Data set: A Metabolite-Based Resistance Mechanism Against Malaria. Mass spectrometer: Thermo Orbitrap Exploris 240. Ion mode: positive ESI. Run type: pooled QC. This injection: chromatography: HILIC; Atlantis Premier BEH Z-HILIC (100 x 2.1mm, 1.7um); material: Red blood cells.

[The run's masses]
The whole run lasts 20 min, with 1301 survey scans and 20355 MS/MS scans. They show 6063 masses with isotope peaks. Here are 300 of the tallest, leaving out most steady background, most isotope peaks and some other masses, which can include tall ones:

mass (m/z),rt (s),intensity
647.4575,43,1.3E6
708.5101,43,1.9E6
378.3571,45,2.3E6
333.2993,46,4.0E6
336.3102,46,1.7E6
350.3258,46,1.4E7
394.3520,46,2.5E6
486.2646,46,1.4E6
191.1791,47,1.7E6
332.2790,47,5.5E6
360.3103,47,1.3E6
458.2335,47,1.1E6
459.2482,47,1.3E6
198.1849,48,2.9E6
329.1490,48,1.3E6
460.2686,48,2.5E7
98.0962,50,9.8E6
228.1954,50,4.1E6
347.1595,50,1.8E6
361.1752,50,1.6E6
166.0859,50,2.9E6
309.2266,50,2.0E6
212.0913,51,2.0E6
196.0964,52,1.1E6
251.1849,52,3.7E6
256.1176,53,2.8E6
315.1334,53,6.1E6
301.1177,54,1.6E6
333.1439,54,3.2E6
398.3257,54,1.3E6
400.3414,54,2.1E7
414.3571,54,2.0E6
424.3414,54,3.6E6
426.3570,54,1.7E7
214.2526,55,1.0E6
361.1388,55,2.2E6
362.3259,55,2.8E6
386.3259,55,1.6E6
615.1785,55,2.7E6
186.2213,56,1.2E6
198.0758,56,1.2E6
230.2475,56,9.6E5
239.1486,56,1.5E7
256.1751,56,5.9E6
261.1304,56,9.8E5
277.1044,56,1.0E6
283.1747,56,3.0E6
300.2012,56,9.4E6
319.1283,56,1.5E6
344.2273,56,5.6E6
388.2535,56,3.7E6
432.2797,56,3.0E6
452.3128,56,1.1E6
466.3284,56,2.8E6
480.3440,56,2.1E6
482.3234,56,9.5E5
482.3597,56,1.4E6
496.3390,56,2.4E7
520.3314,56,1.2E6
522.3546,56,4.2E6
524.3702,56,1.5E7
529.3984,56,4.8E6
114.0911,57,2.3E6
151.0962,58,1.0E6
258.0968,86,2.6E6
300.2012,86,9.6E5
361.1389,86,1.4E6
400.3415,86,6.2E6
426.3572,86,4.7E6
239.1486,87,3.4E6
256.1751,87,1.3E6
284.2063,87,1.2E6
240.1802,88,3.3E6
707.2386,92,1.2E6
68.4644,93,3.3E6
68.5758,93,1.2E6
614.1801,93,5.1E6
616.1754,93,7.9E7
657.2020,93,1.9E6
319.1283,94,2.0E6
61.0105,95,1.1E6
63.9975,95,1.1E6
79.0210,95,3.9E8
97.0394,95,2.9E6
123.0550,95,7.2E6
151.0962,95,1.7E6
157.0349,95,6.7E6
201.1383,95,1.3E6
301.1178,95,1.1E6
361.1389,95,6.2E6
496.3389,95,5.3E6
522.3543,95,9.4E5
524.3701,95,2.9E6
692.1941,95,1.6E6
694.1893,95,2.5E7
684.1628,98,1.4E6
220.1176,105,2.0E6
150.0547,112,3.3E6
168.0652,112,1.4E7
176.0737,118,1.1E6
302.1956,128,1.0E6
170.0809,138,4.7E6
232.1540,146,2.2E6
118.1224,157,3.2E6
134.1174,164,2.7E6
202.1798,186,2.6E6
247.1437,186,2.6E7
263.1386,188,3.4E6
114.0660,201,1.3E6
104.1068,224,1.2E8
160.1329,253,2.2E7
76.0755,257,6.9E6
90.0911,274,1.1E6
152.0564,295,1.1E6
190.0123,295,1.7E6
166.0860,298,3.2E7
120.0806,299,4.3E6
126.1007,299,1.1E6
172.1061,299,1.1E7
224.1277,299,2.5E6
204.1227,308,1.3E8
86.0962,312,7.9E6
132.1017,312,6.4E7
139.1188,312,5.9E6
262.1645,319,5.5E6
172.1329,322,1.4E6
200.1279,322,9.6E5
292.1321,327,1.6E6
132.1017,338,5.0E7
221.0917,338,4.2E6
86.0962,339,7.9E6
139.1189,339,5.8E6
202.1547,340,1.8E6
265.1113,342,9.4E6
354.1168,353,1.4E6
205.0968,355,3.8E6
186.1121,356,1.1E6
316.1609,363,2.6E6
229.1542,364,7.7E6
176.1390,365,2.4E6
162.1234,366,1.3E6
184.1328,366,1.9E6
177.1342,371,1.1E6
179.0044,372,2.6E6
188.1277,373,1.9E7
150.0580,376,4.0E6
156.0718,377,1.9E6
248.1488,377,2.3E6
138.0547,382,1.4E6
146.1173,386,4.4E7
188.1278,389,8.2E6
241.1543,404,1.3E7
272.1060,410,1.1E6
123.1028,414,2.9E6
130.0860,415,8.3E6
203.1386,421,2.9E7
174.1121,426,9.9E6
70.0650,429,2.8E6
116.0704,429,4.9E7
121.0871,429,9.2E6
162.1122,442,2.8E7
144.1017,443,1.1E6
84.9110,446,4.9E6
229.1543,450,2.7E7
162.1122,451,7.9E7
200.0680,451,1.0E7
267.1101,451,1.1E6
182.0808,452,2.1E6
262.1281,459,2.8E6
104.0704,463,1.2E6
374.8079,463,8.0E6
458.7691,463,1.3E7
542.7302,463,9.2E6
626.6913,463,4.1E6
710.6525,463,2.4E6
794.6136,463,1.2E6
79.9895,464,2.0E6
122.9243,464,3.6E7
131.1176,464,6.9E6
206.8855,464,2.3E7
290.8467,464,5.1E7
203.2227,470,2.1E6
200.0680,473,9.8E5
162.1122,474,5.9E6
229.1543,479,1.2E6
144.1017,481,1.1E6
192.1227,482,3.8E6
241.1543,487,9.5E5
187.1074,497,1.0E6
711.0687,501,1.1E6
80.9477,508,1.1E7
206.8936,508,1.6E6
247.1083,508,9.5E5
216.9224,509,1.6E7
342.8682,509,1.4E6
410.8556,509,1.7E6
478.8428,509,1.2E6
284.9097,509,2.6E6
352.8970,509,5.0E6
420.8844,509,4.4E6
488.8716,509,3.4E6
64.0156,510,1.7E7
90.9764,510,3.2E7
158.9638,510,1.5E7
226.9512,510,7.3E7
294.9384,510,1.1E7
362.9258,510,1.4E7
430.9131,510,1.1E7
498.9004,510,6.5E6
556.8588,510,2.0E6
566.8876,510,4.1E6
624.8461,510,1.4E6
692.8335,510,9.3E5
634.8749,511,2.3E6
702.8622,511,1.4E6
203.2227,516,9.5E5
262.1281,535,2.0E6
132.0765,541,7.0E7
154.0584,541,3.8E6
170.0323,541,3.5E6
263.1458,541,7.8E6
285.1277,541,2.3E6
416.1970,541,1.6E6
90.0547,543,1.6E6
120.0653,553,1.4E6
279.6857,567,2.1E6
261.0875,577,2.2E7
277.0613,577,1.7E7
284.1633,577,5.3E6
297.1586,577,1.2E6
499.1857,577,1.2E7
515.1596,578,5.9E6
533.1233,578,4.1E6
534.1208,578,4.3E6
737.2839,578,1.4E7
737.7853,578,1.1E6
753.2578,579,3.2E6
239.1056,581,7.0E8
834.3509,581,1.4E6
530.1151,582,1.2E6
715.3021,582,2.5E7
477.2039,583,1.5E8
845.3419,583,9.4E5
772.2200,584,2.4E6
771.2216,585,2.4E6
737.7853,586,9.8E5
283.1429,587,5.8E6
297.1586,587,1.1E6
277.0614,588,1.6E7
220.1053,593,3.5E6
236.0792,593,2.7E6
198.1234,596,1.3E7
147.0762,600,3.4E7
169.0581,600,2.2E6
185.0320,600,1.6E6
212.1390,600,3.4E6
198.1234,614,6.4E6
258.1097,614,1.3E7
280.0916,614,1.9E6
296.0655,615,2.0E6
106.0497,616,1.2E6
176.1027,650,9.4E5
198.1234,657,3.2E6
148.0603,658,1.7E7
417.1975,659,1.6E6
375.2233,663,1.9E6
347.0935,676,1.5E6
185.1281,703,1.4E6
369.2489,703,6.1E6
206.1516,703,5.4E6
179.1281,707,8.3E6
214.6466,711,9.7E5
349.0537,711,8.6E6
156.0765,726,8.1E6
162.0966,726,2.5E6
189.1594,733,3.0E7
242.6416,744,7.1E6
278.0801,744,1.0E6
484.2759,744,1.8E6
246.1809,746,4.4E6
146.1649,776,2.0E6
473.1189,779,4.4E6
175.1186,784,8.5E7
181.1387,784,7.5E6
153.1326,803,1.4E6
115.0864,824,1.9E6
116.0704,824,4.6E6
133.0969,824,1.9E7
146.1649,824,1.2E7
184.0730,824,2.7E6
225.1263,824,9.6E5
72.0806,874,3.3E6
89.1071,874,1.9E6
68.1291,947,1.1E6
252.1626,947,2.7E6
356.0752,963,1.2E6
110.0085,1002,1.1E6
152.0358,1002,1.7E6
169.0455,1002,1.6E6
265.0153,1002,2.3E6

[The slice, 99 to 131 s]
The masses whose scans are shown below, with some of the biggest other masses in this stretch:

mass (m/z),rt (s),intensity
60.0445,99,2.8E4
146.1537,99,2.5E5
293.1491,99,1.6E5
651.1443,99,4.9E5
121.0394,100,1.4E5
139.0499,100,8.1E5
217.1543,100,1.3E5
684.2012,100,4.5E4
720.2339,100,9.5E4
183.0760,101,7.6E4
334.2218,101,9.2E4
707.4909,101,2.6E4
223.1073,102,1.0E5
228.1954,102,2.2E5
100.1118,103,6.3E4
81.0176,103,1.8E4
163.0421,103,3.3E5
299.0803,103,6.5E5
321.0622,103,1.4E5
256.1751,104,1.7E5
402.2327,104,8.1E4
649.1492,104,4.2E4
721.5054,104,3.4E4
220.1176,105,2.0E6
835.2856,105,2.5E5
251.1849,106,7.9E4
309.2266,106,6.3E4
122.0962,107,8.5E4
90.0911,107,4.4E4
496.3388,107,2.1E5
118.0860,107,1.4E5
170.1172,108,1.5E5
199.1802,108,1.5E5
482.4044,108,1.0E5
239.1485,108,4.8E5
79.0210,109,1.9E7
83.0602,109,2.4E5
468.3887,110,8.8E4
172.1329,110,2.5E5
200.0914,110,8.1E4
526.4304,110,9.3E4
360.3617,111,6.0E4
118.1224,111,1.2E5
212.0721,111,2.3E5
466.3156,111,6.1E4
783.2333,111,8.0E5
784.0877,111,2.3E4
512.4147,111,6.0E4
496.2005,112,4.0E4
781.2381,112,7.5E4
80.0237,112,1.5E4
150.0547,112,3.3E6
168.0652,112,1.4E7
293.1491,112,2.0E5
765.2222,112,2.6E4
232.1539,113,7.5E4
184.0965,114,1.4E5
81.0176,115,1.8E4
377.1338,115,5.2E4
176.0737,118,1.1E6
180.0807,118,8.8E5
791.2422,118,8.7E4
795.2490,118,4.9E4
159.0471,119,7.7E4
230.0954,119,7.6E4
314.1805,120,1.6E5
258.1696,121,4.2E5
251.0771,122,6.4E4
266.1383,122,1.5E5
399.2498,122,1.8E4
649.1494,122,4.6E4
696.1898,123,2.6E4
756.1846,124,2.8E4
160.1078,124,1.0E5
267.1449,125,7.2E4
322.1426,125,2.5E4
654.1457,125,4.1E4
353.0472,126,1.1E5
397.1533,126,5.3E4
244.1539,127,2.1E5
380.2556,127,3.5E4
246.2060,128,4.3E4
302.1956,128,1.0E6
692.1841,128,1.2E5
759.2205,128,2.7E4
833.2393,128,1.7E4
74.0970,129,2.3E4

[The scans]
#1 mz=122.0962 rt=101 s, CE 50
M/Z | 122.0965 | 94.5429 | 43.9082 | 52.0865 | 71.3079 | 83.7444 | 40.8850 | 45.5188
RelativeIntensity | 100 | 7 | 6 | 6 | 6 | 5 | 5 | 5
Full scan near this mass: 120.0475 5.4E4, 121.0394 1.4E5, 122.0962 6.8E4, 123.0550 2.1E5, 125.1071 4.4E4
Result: Ion formula C8H12N+; adduct and structure open. This scan alone may not settle the call.

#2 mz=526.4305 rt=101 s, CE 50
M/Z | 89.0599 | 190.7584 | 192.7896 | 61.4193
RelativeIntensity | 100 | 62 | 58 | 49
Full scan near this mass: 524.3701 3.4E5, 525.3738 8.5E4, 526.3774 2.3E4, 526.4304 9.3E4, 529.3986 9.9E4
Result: Ion formula probably C27H60NO8+. This scan alone may not settle the call. Some main peaks are unassigned, so the spectrum may be mixed.

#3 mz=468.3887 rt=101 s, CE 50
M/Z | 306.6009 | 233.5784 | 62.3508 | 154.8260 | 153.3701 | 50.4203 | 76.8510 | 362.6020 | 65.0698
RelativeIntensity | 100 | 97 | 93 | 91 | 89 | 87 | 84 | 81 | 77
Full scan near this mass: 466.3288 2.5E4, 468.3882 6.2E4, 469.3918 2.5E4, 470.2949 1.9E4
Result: Ion formula probably C24H54NO7+. This scan alone may not settle the call. Some main peaks are unassigned, so the spectrum may be mixed.

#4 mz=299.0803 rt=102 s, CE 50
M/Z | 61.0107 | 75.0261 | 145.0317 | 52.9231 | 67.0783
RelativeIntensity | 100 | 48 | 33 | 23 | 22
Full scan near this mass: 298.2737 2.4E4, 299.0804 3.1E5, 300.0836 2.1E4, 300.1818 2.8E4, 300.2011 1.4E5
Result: [M+H]+ of C11H14N4O4S; best candidate, uncertain: 5'-Methylthioinosine, CSCC1OC(n2cnc3c(=O)[nH]cnc32)C(O)C1O. Likely class: 5'-deoxyribonucleosides.
Assigned peaks: 61.0107 = C2H5S+; 75.0261 = C3H7S+; 145.0317 = C6H9O2S+
Chance of each structure for C11H14N4O4S [M+H]+: 0.65 5'-Methylthioinosine, CSCC1OC(n2cnc3c(=O)[nH]cnc32)C(O)C1O; 0.35 not listed

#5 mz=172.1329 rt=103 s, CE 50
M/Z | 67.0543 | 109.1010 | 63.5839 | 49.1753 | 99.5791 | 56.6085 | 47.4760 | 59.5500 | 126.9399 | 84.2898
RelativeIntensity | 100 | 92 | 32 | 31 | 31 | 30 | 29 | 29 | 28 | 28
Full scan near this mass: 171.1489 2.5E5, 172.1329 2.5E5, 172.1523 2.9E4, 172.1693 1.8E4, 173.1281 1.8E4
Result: Ion formula C9H18NO2+; adduct and structure open. Some main peaks are unassigned, so the spectrum may be mixed.

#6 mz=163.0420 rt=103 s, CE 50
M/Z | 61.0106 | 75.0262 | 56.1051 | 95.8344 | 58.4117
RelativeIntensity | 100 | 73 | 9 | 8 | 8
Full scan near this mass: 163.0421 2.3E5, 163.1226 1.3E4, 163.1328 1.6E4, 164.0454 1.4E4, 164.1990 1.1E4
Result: Likely formula C6H10O3S ([M+H]+, ion C6H11O3S+).
Assigned peaks: 61.0106 = C2H5S+; 75.0262 = C3H7S+ (C3H4O3 lost)

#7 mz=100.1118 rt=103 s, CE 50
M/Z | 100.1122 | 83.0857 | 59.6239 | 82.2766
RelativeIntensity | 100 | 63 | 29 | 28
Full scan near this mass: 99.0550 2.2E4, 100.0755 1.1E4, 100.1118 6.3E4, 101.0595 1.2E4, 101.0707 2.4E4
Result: Ion formula C6H14N+; adduct and structure open. Likely class: Organonitrogen compounds. This scan alone may not settle the call.
Assigned peaks: 83.0857 = C6H11+ (NH3 lost); 100.1122 = precursor

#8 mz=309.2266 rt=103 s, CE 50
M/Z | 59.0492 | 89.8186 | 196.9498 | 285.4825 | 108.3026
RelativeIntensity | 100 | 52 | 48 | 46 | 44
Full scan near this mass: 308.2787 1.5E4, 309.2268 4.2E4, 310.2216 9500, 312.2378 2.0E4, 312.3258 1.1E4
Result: Ion formula C15H33O6+; adduct and structure open. This scan alone may not settle the call. Some main peaks are unassigned, so the spectrum may be mixed.

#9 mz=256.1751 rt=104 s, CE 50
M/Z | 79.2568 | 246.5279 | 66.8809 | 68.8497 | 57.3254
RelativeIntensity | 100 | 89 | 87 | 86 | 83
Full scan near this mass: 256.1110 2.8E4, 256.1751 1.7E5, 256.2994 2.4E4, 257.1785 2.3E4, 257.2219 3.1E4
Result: Ion formula C10H26NO6+; adduct and structure open. Another ion of the same compound would help confirm this. Some main peaks are unassigned, so the spectrum may be mixed.

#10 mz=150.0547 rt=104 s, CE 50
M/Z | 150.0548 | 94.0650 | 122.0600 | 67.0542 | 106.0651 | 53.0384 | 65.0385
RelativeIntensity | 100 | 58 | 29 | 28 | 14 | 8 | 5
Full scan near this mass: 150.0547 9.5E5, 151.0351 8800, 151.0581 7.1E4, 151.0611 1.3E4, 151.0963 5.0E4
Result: Ion formula C8H8NO2+; adduct and structure open. Likely class: Pyridines and derivatives.
Assigned peaks: 53.0384 = C4H5+ (C4H3NO2 lost); 65.0385 = C5H5+ (C3H3NO2 lost); 67.0542 = C5H7+ (C3HNO2 lost); 94.0650 = C6H8N+ (C2O2 lost); 106.0651 = C7H8N+ (CO2 lost); 122.0600 = C7H8NO+ (CO lost); 150.0548 = precursor

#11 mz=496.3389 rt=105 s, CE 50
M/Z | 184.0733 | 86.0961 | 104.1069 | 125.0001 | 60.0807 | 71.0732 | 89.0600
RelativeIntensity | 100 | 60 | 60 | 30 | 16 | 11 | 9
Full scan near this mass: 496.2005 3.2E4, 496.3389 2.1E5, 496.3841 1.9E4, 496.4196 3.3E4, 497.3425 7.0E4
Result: [M+H]+ of LPC 16:0, C24H50NO7P (rule-based lipid annotation).
Assigned peaks: 60.0807 = C3H10N+; 86.0961 = C5H12N+; 104.1069 = C5H14NO+; 125.0001 = C2H6O4P+; 184.0733 = C5H15NO4P+

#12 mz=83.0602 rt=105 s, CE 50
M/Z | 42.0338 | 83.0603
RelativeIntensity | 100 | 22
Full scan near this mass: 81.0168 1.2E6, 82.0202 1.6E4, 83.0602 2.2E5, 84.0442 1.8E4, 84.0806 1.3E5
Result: Ion formula C4H7N2+; adduct and structure open. This scan alone may not settle the call.
Assigned peaks: 42.0338 = C2H4N+ (C2H3N lost); 83.0603 = precursor

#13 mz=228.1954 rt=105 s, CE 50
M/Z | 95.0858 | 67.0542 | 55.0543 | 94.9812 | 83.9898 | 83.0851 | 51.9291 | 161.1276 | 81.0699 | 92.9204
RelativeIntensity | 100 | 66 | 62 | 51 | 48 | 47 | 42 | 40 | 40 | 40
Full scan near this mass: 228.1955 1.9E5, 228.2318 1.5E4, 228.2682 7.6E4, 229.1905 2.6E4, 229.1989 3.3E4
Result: Ion formula C13H26NO2+; adduct and structure open.
Assigned peaks: 55.0543 = C4H7+; 67.0542 = C5H7+; 81.0699 = C6H9+; 83.0851 = C6H11+; 95.0858 = C7H11+

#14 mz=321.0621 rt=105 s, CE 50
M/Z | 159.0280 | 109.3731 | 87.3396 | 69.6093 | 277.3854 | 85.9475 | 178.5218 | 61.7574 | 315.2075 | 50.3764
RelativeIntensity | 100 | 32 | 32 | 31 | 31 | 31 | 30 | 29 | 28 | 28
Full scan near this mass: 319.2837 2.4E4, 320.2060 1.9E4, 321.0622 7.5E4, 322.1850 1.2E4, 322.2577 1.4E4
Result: Comes out with scan 4, and the two masses fit one molecule, C11H14N4O4S, as [M+H]+ there and [M+Na]+ here. So this ion is probably C11H14N4NaO4S+.

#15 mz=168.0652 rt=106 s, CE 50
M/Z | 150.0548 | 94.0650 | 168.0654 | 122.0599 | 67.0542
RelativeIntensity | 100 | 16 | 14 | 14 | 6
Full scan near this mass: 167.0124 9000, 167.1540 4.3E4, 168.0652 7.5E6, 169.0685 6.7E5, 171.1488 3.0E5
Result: Likely formula C8H9NO3 ([M+H]+, ion C8H10NO3+). Likely class: Pyridines and derivatives.
Assigned peaks: 67.0542 = C5H7+; 94.0650 = C6H8N+ (C2H2O3 lost); 122.0599 = C7H8NO+ (CH2O2 lost); 150.0548 = C8H8NO2+ (H2O lost); 168.0654 = precursor
Chance of each structure for C8H9NO3 [M+H]+: 0.15 Pyridoxal, Cc1ncc(CO)c(C=O)c1O; 0.85 not listed

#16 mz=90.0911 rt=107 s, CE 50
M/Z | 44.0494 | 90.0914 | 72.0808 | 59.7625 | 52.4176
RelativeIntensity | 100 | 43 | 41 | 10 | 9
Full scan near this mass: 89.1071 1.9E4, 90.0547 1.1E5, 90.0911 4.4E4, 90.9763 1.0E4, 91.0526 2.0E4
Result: Likely formula C4H11NO ([M+H]+, ion C4H12NO+). Likely class: Organonitrogen compounds. The spectrum may be mixed.
Assigned peaks: 44.0494 = C2H6N+ (C2H6O lost); 72.0808 = C4H10N+ (H2O lost); 90.0914 = precursor
Chance of each structure for C4H11NO [M+H]+: 0.27 2-(ethylamino)ethanol, CCNCCO; 0.25 Dimethylethanolamine, CN(C)CCO; 0.05 3-(methylamino)propan-1-ol, CNCCCO; 0.43 not listed

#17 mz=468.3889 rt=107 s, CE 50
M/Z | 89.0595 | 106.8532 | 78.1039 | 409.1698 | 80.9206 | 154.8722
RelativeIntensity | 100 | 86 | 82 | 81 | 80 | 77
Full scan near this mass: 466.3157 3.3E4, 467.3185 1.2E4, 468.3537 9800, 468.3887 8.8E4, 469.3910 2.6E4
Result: Ion formula probably C24H54NO7+. This scan alone may not settle the call. Some main peaks are unassigned, so the spectrum may be mixed.

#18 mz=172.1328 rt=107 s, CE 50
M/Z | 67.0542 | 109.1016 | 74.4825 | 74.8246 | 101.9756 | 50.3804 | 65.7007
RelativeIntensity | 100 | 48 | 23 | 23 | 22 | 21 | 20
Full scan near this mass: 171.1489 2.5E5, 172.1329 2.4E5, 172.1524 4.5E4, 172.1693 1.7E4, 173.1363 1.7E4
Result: Ion formula C9H18NO2+; adduct and structure open.
Assigned peaks: 67.0542 = C5H7+; 109.1016 = C8H13+ (CH5NO2 lost)

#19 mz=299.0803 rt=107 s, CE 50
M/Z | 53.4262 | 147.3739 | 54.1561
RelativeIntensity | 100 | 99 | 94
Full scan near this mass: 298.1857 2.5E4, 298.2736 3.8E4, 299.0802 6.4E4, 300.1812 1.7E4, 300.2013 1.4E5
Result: Ion formula C11H15N4O4S+; adduct and structure open. This scan alone may not settle the call. Some main peaks are unassigned, so the spectrum may be mixed.

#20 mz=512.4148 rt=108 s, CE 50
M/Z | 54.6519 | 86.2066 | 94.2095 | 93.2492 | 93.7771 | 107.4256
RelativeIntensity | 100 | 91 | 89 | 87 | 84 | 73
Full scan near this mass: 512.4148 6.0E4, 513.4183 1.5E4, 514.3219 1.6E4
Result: Ion formula C26H58NO8+; adduct and structure open. This scan alone may not settle the call. Some main peaks are unassigned, so the spectrum may be mixed.

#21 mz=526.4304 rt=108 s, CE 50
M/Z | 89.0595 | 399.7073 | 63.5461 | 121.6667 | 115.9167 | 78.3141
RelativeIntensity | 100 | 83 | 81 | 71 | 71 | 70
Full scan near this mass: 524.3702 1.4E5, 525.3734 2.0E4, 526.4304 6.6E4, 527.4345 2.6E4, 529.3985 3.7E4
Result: Ion formula probably C27H60NO8+. This scan alone may not settle the call. Some main peaks are unassigned, so the spectrum may be mixed.

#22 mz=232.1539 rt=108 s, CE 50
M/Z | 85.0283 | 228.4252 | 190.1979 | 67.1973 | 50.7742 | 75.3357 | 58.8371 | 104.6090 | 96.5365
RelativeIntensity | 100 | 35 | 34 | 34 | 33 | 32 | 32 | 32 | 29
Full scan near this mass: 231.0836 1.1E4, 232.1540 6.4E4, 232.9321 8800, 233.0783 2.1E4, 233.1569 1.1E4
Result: Ion formula C11H22NO4+; adduct and structure open. This scan alone may not settle the call. Some main peaks are unassigned, so the spectrum may be mixed.

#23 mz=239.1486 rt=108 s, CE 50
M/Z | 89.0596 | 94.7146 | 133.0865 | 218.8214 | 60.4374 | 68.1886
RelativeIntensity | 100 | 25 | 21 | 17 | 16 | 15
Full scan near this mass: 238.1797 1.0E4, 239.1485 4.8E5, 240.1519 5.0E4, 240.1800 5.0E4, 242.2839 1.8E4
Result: Likely formula C10H22O6 ([M+H]+, ion C10H23O6+).
Assigned peaks: 89.0596 = C4H9O2+; 133.0865 = C6H13O3+
Chance of each structure for C10H22O6 [M+H]+: 0.42 pentaethylene glycol, OCCOCCOCCOCCOCCO; 0.58 not listed

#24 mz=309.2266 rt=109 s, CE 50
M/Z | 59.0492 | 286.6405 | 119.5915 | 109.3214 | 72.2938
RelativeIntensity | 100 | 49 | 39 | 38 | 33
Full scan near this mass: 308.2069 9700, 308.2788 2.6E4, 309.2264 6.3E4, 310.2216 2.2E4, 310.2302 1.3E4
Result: Ion formula C15H33O6+; adduct and structure open. This scan alone may not settle the call. Some main peaks are unassigned, so the spectrum may be mixed.

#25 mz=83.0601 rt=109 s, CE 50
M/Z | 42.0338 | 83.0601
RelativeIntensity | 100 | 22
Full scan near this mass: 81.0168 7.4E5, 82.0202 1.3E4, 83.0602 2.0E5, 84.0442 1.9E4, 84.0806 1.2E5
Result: Ion formula C4H7N2+; adduct and structure open. This scan alone may not settle the call.
Assigned peaks: 42.0338 = C2H4N+ (C2H3N lost); 83.0601 = precursor

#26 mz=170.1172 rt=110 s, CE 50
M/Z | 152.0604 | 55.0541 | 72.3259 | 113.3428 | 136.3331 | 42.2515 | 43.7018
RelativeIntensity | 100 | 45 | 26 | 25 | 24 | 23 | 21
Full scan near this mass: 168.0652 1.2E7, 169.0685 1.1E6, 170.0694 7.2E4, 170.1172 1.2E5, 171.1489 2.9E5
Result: Ion formula probably C9H16NO2+. Some main peaks are unassigned, so the spectrum may be mixed. The spectrum may be mixed.

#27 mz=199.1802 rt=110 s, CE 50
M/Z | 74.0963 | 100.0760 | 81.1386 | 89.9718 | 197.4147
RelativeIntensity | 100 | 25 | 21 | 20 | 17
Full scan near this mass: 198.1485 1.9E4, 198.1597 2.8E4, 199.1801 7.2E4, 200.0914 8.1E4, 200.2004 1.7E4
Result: Likely formula C11H22N2O ([M+H]+, ion C11H23N2O+). Likely class: Organic carbonic acids and derivatives.
Assigned peaks: 74.0963 = C4H12N+; 100.0760 = C5H10NO+ (C6H13N lost)
Chance of each structure for C11H22N2O [M+H]+: 0.37 3-cyclohexyl-1,1-diethylurea, CCN(CC)C(=O)NC1CCCCC1; 0.63 not listed

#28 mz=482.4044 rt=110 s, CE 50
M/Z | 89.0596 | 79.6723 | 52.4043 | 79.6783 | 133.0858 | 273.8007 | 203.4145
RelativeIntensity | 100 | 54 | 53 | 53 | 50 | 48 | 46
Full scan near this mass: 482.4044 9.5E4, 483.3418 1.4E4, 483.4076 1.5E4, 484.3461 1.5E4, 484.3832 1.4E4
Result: Ion formula C25H56NO7+; adduct and structure open. This scan alone may not settle the call. Some main peaks are unassigned, so the spectrum may be mixed.

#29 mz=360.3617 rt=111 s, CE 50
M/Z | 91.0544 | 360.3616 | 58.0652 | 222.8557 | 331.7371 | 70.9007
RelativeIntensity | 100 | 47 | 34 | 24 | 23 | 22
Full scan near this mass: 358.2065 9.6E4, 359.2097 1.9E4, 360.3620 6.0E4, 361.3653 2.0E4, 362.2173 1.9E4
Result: Tentatively Cetalkonium, CCCCCCCCCCCCCCCC[N+](C)(C)Cc1ccccc1 or a related isomer (C25H46N, [M]+). Likely class: Benzene and substituted derivatives.
Assigned peaks: 58.0652 = C3H8N+; 91.0544 = C7H7+; 360.3616 = precursor

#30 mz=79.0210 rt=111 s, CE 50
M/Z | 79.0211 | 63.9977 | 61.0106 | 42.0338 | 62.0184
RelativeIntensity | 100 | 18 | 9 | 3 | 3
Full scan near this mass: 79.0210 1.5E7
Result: [M+H]+ of C2H6OS, probably Dimethyl sulfoxide, C[S+](C)[O-].
Assigned peaks: 61.0106 = C2H5S+ (H2O lost); 79.0211 = precursor
Chance of each structure for C2H6OS [M+H]+: 0.89 Dimethyl sulfoxide, C[S+](C)[O-]; 0.11 not listed

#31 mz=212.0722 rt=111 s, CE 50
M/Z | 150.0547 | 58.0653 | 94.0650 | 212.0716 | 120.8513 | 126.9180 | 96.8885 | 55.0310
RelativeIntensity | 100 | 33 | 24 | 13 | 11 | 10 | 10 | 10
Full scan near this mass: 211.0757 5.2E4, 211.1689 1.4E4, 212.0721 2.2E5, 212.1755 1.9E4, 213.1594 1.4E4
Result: Formula: undetermined. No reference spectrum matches.

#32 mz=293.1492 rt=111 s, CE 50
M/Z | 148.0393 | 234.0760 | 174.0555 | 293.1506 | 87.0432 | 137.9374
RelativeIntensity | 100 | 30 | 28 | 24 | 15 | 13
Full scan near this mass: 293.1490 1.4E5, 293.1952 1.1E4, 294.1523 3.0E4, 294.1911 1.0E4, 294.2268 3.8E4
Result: Ion formula probably C15H21N2O4+.
Assigned peaks: 87.0432 = C4H7O2+; 148.0393 = C8H6NO2+; 174.0555 = C10H8NO2+; 234.0760 = C12H12NO4+ (C3H9N lost); 293.1506 = precursor
Chance of each structure: 0.14 C[N+](C)(C)CC(O)CC(=O)Oc1ccc2c(c1)CC(=O)N2 as [M]+ (in silico); 0.04 CCCNC(c1ccc2[nH]c(=O)oc2c1)C1COCCO1 as [M+H]+; 0.82 not listed

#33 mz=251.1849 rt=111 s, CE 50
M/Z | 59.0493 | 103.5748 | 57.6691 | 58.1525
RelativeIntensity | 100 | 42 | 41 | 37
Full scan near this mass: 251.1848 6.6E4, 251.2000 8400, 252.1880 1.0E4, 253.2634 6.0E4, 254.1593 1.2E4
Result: Ion formula C12H27O5+; adduct and structure open. This scan alone may not settle the call. Some main peaks are unassigned, so the spectrum may be mixed.

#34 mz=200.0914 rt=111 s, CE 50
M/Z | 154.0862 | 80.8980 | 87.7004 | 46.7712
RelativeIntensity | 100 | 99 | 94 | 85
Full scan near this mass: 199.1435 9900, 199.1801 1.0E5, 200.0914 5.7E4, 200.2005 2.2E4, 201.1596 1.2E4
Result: Ion formula C9H14NO4+; adduct and structure open. This scan alone may not settle the call. Some main peaks are unassigned, so the spectrum may be mixed.

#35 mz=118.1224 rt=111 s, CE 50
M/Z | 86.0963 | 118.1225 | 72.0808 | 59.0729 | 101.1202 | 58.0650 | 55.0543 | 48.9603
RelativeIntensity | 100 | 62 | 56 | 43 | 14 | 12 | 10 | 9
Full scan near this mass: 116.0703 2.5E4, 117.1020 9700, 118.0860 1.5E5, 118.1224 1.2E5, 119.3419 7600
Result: Likely formula C6H15NO ([M+H]+, ion C6H16NO+). The spectrum may be mixed.
Assigned peaks: 55.0543 = C4H7+; 58.0650 = C3H8N+ (C3H8O lost); 72.0808 = C4H10N+ (C2H6O lost); 86.0963 = C5H12N+ (CH4O lost); 118.1225 = precursor

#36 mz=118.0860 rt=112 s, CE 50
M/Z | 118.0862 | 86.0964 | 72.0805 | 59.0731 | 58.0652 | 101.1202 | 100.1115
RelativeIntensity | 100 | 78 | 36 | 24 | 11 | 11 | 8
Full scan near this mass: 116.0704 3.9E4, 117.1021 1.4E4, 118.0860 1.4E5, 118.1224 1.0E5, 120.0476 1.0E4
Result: Ion formula C5H12NO2+; adduct and structure open.

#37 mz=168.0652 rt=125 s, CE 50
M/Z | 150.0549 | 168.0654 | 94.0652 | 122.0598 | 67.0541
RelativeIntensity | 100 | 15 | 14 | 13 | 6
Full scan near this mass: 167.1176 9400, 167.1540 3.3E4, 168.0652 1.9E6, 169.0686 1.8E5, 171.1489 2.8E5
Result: Likely formula C8H9NO3 ([M+H]+, ion C8H10NO3+). Likely class: Pyridines and derivatives.
Assigned peaks: 67.0541 = C5H7+; 94.0652 = C6H8N+ (C2H2O3 lost); 122.0598 = C7H8NO+ (CH2O2 lost); 150.0549 = C8H8NO2+ (H2O lost); 168.0654 = precursor
Chance of each structure for C8H9NO3 [M+H]+: 0.15 Pyridoxal, Cc1ncc(CO)c(C=O)c1O; 0.85 not listed

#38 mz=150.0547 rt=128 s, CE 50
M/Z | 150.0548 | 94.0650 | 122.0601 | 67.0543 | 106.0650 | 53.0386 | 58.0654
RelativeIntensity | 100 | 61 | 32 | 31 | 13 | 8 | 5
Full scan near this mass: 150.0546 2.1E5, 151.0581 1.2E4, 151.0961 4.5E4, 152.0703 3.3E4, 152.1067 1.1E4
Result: This mass peaks at the same time as that of scan 15, and the two masses fit one molecule, C8H9NO3, as [M+H]+ there and [M+H-H2O]+ here. The ion is then C8H8NO2+.
Assigned peaks: 53.0386 = C4H5+ (C4H3NO2 lost); 67.0543 = C5H7+ (C3HNO2 lost); 94.0650 = C6H8N+ (C2O2 lost); 106.0650 = C7H8N+ (CO2 lost); 122.0601 = C7H8NO+ (CO lost); 150.0548 = precursor

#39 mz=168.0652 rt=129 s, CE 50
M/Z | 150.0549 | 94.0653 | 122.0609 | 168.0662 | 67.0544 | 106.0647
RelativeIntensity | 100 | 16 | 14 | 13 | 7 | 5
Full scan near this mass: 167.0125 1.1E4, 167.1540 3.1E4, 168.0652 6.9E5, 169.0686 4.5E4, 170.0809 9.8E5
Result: Likely formula C8H9NO3 ([M+H]+, ion C8H10NO3+). Likely class: Pyridines and derivatives.
Assigned peaks: 67.0544 = C5H7+; 94.0653 = C6H8N+ (C2H2O3 lost); 106.0647 = C7H8N+ (CH2O3 lost); 122.0609 = C7H8NO+ (CH2O2 lost); 150.0549 = C8H8NO2+ (H2O lost); 168.0662 = precursor
Chance of each structure for C8H9NO3 [M+H]+: 0.15 Pyridoxal, Cc1ncc(CO)c(C=O)c1O; 0.85 not listed

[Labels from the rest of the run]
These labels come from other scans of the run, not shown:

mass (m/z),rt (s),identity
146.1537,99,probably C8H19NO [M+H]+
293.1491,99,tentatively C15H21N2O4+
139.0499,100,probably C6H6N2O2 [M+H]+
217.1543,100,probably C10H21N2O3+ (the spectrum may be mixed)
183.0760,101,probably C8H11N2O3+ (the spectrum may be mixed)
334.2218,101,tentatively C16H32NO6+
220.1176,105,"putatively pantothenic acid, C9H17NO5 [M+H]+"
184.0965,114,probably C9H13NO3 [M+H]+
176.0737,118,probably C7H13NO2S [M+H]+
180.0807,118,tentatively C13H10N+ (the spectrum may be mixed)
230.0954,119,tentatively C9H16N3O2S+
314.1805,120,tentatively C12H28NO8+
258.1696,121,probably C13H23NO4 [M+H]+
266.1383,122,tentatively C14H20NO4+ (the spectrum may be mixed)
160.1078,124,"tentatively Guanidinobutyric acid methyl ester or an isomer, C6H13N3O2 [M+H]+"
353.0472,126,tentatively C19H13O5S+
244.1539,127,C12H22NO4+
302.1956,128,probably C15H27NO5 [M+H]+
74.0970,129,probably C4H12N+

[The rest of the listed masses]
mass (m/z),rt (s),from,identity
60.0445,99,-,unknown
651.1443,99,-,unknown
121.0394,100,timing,probably [M+H-H2O]+ of the molecule that gives 139.0499 (C6H6N2O2)
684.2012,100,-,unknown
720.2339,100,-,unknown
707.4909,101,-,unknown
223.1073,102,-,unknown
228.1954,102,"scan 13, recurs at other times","C13H26NO2+ (perhaps background, or a peak's tail)"
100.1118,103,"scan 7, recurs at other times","probably C6H14N+ (perhaps background, or a peak's tail)"
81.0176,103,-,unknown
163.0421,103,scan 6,probably C6H10O3S [M+H]+
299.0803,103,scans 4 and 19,"tentatively 5'-Methylthioinosine, C11H14N4O4S [M+H]+"
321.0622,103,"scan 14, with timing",probably [M+Na]+ of the molecule that gives 299.0803 (tentatively 5'-Methylthioinosine)
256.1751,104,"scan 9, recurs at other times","probably C10H26NO6+ (the spectrum may be mixed) (perhaps background, or a peak's tail)"
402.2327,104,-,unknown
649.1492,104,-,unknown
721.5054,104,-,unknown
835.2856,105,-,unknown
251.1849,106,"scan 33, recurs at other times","probably C12H27O5+ (the spectrum may be mixed) (perhaps background, or a peak's tail)"
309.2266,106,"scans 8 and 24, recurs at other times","probably C15H33O6+ (the spectrum may be mixed) (perhaps background, or a peak's tail)"
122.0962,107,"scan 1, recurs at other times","probably C8H12N+ (perhaps background, or a peak's tail)"
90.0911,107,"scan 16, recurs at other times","probably C4H11NO [M+H]+ (the spectrum may be mixed) (perhaps background, or a peak's tail)"
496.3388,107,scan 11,"LPC 16:0, C24H50NO7P [M+H]+"
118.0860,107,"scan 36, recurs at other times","probably C5H12NO2+ (perhaps background, or a peak's tail)"
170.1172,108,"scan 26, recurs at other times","tentatively C9H16NO2+ (the spectrum may be mixed) (perhaps background, or a peak's tail)"
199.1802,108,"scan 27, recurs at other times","probably C11H22N2O [M+H]+ (perhaps background, or a peak's tail)"
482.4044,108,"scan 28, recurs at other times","probably C25H56NO7+ (the spectrum may be mixed) (perhaps background, or a peak's tail)"
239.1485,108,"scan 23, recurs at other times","probably C10H22O6 [M+H]+ (perhaps background, or a peak's tail)"
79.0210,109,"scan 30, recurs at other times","likely Dimethyl sulfoxide, C2H6OS [M+H]+, usually a lab contaminant (perhaps background, or a peak's tail)"
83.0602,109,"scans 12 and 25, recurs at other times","probably C4H7N2+ (perhaps background, or a peak's tail)"
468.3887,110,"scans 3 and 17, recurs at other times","tentatively C24H54NO7+ (the spectrum may be mixed) (perhaps background, or a peak's tail)"
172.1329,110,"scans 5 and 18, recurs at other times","probably C9H18NO2+ (the spectrum may be mixed) (perhaps background, or a peak's tail)"
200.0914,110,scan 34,probably C9H14NO4+ (the spectrum may be mixed)
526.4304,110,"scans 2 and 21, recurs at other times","tentatively C27H60NO8+ (the spectrum may be mixed) (perhaps background, or a peak's tail)"
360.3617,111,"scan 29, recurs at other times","tentatively Cetalkonium or an isomer, C25H46N [M]+, usually a lab contaminant (perhaps background, or a peak's tail)"
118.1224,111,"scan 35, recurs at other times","probably C6H15NO [M+H]+ (the spectrum may be mixed) (perhaps background, or a peak's tail)"
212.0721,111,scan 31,unknown
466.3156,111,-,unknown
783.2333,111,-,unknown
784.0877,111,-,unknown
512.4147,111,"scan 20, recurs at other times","probably C26H58NO8+ (the spectrum may be mixed) (perhaps background, or a peak's tail)"
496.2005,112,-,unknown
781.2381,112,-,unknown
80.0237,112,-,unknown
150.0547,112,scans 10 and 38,C8H8NO2+
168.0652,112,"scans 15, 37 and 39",probably C8H9NO3 [M+H]+
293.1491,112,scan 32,tentatively C15H21N2O4+
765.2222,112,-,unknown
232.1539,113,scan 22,probably C11H22NO4+ (the spectrum may be mixed)
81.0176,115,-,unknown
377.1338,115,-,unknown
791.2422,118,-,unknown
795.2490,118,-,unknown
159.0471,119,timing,probably [M+H-NH3]+ of the molecule that gives 176.0737 (C7H13NO2S)
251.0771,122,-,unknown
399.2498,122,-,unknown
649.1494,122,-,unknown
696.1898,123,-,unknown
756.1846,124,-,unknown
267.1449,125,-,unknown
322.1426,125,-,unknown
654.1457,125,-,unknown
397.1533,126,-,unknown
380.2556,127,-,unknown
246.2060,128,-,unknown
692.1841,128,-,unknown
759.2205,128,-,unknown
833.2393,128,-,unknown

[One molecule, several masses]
- At 100 s, 2 masses probably come from one molecule, C6H6N2O2: 139.0499 [M+H]+ and 121.0394 [M+H-H2O]+.
- At 103 s, 2 masses probably come from one molecule, tentatively 5'-Methylthioinosine (C11H14N4O4S): 299.0803 [M+H]+ and 321.0622 [M+Na]+.
- At 118 s, 2 masses probably come from one molecule, C7H13NO2S: 176.0737 [M+H]+ and 159.0471 [M+H-NH3]+.